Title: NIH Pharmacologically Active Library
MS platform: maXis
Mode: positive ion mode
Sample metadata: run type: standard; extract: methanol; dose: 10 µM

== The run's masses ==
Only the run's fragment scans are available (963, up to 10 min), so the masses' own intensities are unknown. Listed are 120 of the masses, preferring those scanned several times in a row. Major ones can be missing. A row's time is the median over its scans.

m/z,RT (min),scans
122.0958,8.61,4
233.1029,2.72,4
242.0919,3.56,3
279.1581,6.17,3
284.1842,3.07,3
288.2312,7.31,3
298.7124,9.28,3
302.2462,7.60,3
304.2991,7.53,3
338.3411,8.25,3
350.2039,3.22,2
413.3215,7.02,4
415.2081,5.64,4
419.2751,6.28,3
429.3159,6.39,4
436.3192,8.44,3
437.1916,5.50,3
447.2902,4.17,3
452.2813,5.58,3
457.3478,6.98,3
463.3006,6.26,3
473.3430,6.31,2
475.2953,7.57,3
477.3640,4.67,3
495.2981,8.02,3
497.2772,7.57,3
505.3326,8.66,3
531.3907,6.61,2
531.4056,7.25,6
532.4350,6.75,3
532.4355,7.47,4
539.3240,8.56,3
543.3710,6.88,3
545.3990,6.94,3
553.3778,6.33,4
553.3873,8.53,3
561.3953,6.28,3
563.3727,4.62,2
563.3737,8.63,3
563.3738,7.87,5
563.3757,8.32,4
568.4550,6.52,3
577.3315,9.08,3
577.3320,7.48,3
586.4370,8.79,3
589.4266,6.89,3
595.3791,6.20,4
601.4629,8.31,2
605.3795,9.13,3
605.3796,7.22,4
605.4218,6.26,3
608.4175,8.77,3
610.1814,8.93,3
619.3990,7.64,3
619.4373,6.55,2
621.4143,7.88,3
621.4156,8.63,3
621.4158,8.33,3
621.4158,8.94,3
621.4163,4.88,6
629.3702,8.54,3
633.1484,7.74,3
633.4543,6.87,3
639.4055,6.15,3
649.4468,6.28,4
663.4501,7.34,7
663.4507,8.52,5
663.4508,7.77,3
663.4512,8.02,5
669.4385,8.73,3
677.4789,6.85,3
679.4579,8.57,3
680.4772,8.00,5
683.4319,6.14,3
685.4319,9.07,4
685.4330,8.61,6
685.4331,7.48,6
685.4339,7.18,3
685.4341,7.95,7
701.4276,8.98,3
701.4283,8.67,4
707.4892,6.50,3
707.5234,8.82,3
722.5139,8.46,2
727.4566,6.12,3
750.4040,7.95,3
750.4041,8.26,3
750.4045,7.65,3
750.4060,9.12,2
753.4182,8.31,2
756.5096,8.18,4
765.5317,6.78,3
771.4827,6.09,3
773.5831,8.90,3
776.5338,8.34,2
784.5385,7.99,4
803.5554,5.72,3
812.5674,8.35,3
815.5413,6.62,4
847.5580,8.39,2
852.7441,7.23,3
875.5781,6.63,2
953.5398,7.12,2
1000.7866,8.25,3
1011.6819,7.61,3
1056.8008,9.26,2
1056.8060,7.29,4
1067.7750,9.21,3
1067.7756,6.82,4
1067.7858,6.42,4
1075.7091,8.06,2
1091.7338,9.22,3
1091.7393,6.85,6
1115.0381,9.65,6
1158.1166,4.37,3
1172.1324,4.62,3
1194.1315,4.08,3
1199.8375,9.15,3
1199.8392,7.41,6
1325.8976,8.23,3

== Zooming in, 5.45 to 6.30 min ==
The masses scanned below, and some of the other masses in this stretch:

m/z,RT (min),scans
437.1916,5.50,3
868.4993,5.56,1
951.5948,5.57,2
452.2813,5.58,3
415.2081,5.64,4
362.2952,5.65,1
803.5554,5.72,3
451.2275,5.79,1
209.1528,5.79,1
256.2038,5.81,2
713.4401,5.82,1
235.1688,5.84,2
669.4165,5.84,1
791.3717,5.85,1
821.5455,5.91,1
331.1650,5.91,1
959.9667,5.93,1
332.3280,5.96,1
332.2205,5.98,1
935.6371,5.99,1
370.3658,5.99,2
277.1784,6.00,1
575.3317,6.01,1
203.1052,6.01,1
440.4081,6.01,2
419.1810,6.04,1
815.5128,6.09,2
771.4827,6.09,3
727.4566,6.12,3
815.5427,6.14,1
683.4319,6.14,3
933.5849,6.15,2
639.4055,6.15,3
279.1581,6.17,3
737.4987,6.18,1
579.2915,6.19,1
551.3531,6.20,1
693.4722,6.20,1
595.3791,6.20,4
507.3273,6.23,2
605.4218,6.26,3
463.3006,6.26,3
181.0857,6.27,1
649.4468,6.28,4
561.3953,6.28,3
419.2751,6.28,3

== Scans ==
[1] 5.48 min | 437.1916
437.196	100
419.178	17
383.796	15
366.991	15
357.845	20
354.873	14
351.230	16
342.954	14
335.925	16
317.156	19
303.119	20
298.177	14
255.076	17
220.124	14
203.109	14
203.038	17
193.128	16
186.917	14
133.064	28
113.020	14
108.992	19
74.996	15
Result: Ion formula probably C24H30NaO6+. Another ion of the same compound would help confirm this. Some main peaks are unassigned, so the spectrum may be mixed.

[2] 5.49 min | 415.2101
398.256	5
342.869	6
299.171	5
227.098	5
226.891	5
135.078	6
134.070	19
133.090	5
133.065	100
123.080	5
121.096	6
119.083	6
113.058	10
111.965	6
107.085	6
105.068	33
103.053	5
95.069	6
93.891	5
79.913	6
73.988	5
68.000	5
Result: Likely formula C22H32O6 ([M+Na]+, ion C22H32NaO6+). This scan alone may not settle the call. Confidence 0.77.
Structure candidates for C22H32O6 [M+Na]+, most likely first: CC(=O)OCC(=CC(=O)O)CCC1C(C=O)=CC(O)C2C(C)(C)CCCC12C, p=0.24; none of these, p=0.76
Peak assignments: 107.085 C8H11+; 123.080 C8H11O+; 133.065 C9H9O+; 135.078 C7H12NaO+

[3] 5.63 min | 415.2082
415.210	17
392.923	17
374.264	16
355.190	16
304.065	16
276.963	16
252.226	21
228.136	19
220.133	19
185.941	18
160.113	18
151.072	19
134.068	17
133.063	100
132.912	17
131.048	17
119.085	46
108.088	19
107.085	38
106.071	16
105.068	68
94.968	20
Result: Ion formula probably C24H31O6+. This scan alone may not settle the call.

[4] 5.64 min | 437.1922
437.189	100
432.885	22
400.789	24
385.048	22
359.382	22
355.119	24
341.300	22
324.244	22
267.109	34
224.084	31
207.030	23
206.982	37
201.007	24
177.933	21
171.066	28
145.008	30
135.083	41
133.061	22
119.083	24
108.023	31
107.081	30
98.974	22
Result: Ion formula probably C24H30NaO6+. Another ion of the same compound would help confirm this. Some main peaks are unassigned, so the spectrum may be mixed.

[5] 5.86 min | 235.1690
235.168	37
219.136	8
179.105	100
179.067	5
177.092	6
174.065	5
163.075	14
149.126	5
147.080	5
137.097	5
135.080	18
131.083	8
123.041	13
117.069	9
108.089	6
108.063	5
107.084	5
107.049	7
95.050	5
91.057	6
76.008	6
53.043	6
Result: Likely formula C15H22O2 ([M+H]+, ion C15H23O2+). Confidence 0.78.
Peak assignments: 95.050 C6H7O+; 107.049 C7H7O+; 107.084 C8H11+; 117.069 C9H9+; 131.083 C10H11+; 135.080 C9H11O+; 137.097 C9H13O+ (loss of C6H10O); 147.080 C10H11O+ (loss of C5H12O); 163.075 C10H11O2+ (loss of C5H12); 177.092 C11H13O2+ (loss of C4H10); 179.105 C11H15O2+ (loss of C4H8); 219.136 C14H19O2+ (loss of CH4); 235.168 C15H23O2+ precursor

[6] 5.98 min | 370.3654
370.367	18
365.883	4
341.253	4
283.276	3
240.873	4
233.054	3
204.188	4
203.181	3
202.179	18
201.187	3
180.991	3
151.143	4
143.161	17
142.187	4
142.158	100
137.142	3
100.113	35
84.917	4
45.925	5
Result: Ion formula probably C23H48NO2+. This scan alone may not settle the call. Confidence 0.75.
Peak assignments: 100.113 C6H14N+; 142.158 C9H20N+; 202.179 C11H24NO2+; 370.367 C23H48NO2+ precursor

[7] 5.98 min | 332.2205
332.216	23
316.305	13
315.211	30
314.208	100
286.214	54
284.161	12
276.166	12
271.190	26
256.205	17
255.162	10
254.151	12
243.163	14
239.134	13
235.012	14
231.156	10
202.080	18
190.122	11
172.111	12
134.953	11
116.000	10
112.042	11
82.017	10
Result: Ion formula probably C20H30NO3+. This scan alone may not settle the call. Confidence 0.77.
Peak assignments: 172.111 C12H14N+; 190.122 C12H16NO+; 254.151 C17H20NO+; 256.205 C18H26N+ (loss of C2H4O3); 284.161 C18H22NO2+; 286.214 C19H28NO+ (loss of CH2O2); 314.208 C20H28NO2+ (loss of H2O)

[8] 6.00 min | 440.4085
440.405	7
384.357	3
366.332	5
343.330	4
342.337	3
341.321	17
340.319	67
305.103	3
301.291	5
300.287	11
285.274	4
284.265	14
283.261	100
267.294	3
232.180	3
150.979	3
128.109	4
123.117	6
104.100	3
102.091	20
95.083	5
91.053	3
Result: Likely formula C27H53NO3 ([M+H]+, ion C27H54NO3+). Confidence 0.93. Likely class: Fatty Acyls.
Structure candidates for C27H53NO3 [M+H]+, most likely first: CCCCCCCCCCCCCCCC(=O)OCCN1C(C)(C)CC(O)CC1(C)C (in silico), p=0.21; none of these, p=0.79
Peak assignments: 102.091 C5H12NO+; 123.117 C9H15+; 283.261 C18H35O2+; 300.287 C18H38NO2+; 340.319 C21H42NO2+; 366.332 C23H44NO2+ (loss of C4H10O); 440.405 C27H54NO3+ precursor

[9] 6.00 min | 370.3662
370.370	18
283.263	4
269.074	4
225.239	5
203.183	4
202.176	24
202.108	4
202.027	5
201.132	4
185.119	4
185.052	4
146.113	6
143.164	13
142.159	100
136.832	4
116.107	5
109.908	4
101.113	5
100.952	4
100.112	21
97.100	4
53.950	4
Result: Ion formula probably C23H48NO2+. Confidence 0.54.
Peak assignments: 97.100 C7H13+; 100.112 C6H14N+; 116.107 C6H14NO+; 142.159 C9H20N+; 283.263 C18H35O2+ (loss of C5H13N); 370.370 C23H48NO2+ precursor

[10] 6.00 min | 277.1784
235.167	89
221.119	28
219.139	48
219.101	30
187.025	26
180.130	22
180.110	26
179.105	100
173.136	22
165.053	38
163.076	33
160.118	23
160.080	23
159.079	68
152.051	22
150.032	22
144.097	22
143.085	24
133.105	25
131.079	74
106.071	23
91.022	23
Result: Ion formula probably C17H25O3+. This scan alone may not settle the call. Confidence 0.81.
Peak assignments: 143.085 C11H11+; 159.079 C11H11O+; 163.076 C10H11O2+; 165.053 C9H9O3+; 179.105 C11H15O2+ (loss of C6H10O); 219.101 C13H15O3+ (loss of C4H10); 219.139 C14H19O2+ (loss of C3H6O); 221.119 C13H17O3+ (loss of C4H8); 235.167 C15H23O2+ (loss of C2H2O)

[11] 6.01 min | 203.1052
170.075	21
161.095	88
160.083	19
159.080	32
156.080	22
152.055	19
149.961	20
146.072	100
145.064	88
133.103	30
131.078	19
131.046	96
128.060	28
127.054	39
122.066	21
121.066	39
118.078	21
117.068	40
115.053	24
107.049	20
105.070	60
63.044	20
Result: Ion formula probably C13H15O2+. Confidence 0.57.
Peak assignments: 63.044 C2H7O2+; 105.070 C8H9+ (loss of C5H6O2); 107.049 C7H7O+ (loss of C6H8O); 115.053 C9H7+ (loss of C4H8O2); 117.068 C9H9+ (loss of C4H6O2); 121.066 C8H9O+ (loss of C5H6O); 127.054 C10H7+ (loss of C3H8O2); 145.064 C10H9O+ (loss of C3H6O); 159.080 C11H11O+ (loss of C2H4O); 161.095 C11H13O+ (loss of C2H2O)

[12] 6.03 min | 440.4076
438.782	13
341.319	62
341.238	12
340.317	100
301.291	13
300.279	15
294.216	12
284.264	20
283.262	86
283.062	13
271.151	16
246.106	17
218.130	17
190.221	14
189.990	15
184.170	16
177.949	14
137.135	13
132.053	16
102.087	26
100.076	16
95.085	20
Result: Ion formula C27H54NO3+; adduct and structure open. This scan alone may not settle the call. Some main peaks are unassigned, so the spectrum may be mixed.

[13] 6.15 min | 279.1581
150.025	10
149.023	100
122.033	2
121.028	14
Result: Likely formula C16H22O4 ([M+H]+, ion C16H23O4+). Confidence 0.79. Likely class: Benzene and substituted derivatives. This scan alone may not settle the call.
Structure candidates for C16H22O4 [M+H]+, most likely first: Dibutyl phthalate, CCCCOC(=O)c1ccccc1C(=O)OCCCC, p=0.21; Diisobutyl phthalate, CC(C)COC(=O)c1ccccc1C(=O)OCC(C)C, p=0.03; Butyl isobutyl phthalate, CCCCOC(=O)c1ccccc1C(=O)OCC(C)C, p=0.03; none of these, p=0.73
Peak assignments: 121.028 C7H5O2+; 149.023 C8H5O3+

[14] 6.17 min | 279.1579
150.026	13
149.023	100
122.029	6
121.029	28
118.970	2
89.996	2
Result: Ion formula probably C16H23O4+. This scan alone may not settle the call. Confidence 0.87.
Structure candidates for C16H22O4 [M+H]+, most likely first: Dibutyl phthalate, CCCCOC(=O)c1ccccc1C(=O)OCCCC, p=0.29; Diisobutyl phthalate, CC(C)COC(=O)c1ccccc1C(=O)OCC(C)C, p=0.04; Octyl hydrogen phthalate, CCCCCCCCOC(=O)c1ccccc1C(=O)O, p=0.03; none of these, p=0.64
Peak assignments: 121.029 C7H5O2+; 149.023 C8H5O3+

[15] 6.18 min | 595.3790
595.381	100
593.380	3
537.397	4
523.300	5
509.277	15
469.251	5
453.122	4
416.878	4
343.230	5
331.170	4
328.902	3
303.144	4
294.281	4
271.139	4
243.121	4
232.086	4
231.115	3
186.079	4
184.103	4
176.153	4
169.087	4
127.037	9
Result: Ion formula probably C33H55O9+. This scan alone may not settle the call.

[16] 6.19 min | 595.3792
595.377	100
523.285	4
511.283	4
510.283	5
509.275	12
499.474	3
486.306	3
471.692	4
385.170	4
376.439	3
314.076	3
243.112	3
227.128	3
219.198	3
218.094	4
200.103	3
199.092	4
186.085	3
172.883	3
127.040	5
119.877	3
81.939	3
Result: Ion formula probably C33H55O9+. This scan alone may not settle the call.

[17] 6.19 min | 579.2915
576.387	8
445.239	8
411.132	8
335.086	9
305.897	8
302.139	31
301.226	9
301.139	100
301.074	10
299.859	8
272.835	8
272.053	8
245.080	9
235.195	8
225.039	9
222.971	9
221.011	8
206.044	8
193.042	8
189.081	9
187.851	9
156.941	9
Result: Elutes with scan 13, and the two masses fit one molecule, C16H22O4, as [M+H]+ there and [2M+Na]+ here. The ion is then C32H44NaO8+.
Peak assignments: 335.086 C18H16NaO5+

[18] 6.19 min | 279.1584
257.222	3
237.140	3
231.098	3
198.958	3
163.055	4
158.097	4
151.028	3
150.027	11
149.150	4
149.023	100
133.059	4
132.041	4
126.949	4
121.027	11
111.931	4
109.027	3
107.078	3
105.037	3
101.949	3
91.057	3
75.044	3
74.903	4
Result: Likely formula C16H22O4 ([M+H]+, ion C16H23O4+). Confidence 0.91. Likely class: Benzene and substituted derivatives.
Structure candidates for C16H22O4 [M+H]+, most likely first: Dibutyl phthalate, CCCCOC(=O)c1ccccc1C(=O)OCCCC, p=0.24; Diisobutyl phthalate, CC(C)COC(=O)c1ccccc1C(=O)OCC(C)C, p=0.04; none of these, p=0.72
Peak assignments: 121.027 C7H5O2+; 149.023 C8H5O3+

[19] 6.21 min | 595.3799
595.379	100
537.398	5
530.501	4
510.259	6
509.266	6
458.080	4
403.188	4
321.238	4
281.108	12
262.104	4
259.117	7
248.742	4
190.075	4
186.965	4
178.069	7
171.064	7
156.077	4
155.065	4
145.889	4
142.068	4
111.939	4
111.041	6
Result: Ion formula probably C33H55O9+. This scan alone may not settle the call.

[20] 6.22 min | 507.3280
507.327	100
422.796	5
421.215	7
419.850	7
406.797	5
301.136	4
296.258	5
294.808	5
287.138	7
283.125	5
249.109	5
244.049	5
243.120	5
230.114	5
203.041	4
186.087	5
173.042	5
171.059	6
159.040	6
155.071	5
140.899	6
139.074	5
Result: Ion formula probably C29H47O7+. This scan alone may not settle the call.

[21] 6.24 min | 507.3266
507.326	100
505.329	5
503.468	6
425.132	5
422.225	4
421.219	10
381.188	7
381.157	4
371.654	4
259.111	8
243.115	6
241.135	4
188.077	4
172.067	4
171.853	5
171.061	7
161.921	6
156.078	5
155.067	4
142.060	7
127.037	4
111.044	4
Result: [M+H]+ of C29H46O7; best candidate, uncertain: CCCCCCCC(=O)OC1CCC2(C)OC2C(O)C2=C(C)C(=O)OC2(OC)CC(C)=CCCC1C.

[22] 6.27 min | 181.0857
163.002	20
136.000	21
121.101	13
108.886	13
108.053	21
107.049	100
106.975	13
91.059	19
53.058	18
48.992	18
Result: Ion formula probably C10H13O3+. Confidence 0.65.
Peak assignments: 107.049 C7H7O+ (loss of C3H6O2)

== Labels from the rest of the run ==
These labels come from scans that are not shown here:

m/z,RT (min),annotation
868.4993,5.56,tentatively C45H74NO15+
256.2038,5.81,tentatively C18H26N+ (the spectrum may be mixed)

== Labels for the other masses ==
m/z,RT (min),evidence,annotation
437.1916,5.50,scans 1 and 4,tentatively C24H30NaO6+ (the spectrum may be mixed)
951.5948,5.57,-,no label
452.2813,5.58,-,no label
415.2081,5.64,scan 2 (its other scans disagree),probably C22H32O6 [M+Na]+
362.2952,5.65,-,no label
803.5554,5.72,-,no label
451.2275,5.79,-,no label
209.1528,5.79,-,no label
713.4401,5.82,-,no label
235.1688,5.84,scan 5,probably C15H22O2 [M+H]+
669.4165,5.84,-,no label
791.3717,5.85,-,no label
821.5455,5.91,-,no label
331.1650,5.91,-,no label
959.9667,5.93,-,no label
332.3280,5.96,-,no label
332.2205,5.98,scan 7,tentatively C20H30NO3+
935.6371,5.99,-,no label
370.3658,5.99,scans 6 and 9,tentatively C23H48NO2+
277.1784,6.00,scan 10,tentatively C17H25O3+
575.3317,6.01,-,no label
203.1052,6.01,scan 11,tentatively C13H15O2+
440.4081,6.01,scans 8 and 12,probably C27H53NO3 [M+H]+
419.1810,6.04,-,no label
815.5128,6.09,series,"probably an ethoxylated polymer, in a series 44.026 Da apart in neutral mass"
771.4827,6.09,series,"probably an ethoxylated polymer, in a series 44.026 Da apart in neutral mass"
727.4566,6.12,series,"probably an ethoxylated polymer, in a series 44.026 Da apart in neutral mass"
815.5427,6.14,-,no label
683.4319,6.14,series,"probably an ethoxylated polymer, in a series 44.026 Da apart in neutral mass"
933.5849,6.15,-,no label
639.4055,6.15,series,"probably an ethoxylated polymer, in a series 44.026 Da apart in neutral mass"
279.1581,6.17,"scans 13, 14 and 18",probably C16H22O4 [M+H]+
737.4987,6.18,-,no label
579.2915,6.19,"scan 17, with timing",probably [2M+Na]+ of the molecule that gives 279.1581 (C16H22O4)
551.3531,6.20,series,"probably an ethoxylated polymer, in a series 44.026 Da apart in neutral mass"
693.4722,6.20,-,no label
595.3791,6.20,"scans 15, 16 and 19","tentatively C33H55O9+, in a PEG-type series, so probably a contaminant"
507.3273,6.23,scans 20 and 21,"tentatively CCCCCCCC(=O)OC1CCC2(C)OC2C(O)C2=C(C)C(=O)OC2(OC)CC(C)=CCCC1C, C29H46O7 [M+H]+, though it lies in a PEG-type series"
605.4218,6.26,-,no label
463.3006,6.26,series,"probably an ethoxylated polymer, in a series 44.026 Da apart in neutral mass"
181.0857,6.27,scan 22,tentatively C10H13O3+
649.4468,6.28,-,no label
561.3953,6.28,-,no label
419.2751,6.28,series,"probably an ethoxylated polymer, in a series 44.026 Da apart in neutral mass"

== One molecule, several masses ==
- At 6.17 min, 2 masses probably come from one molecule, C16H22O4: 279.1581 [M+H]+ and 579.2915 [2M+Na]+.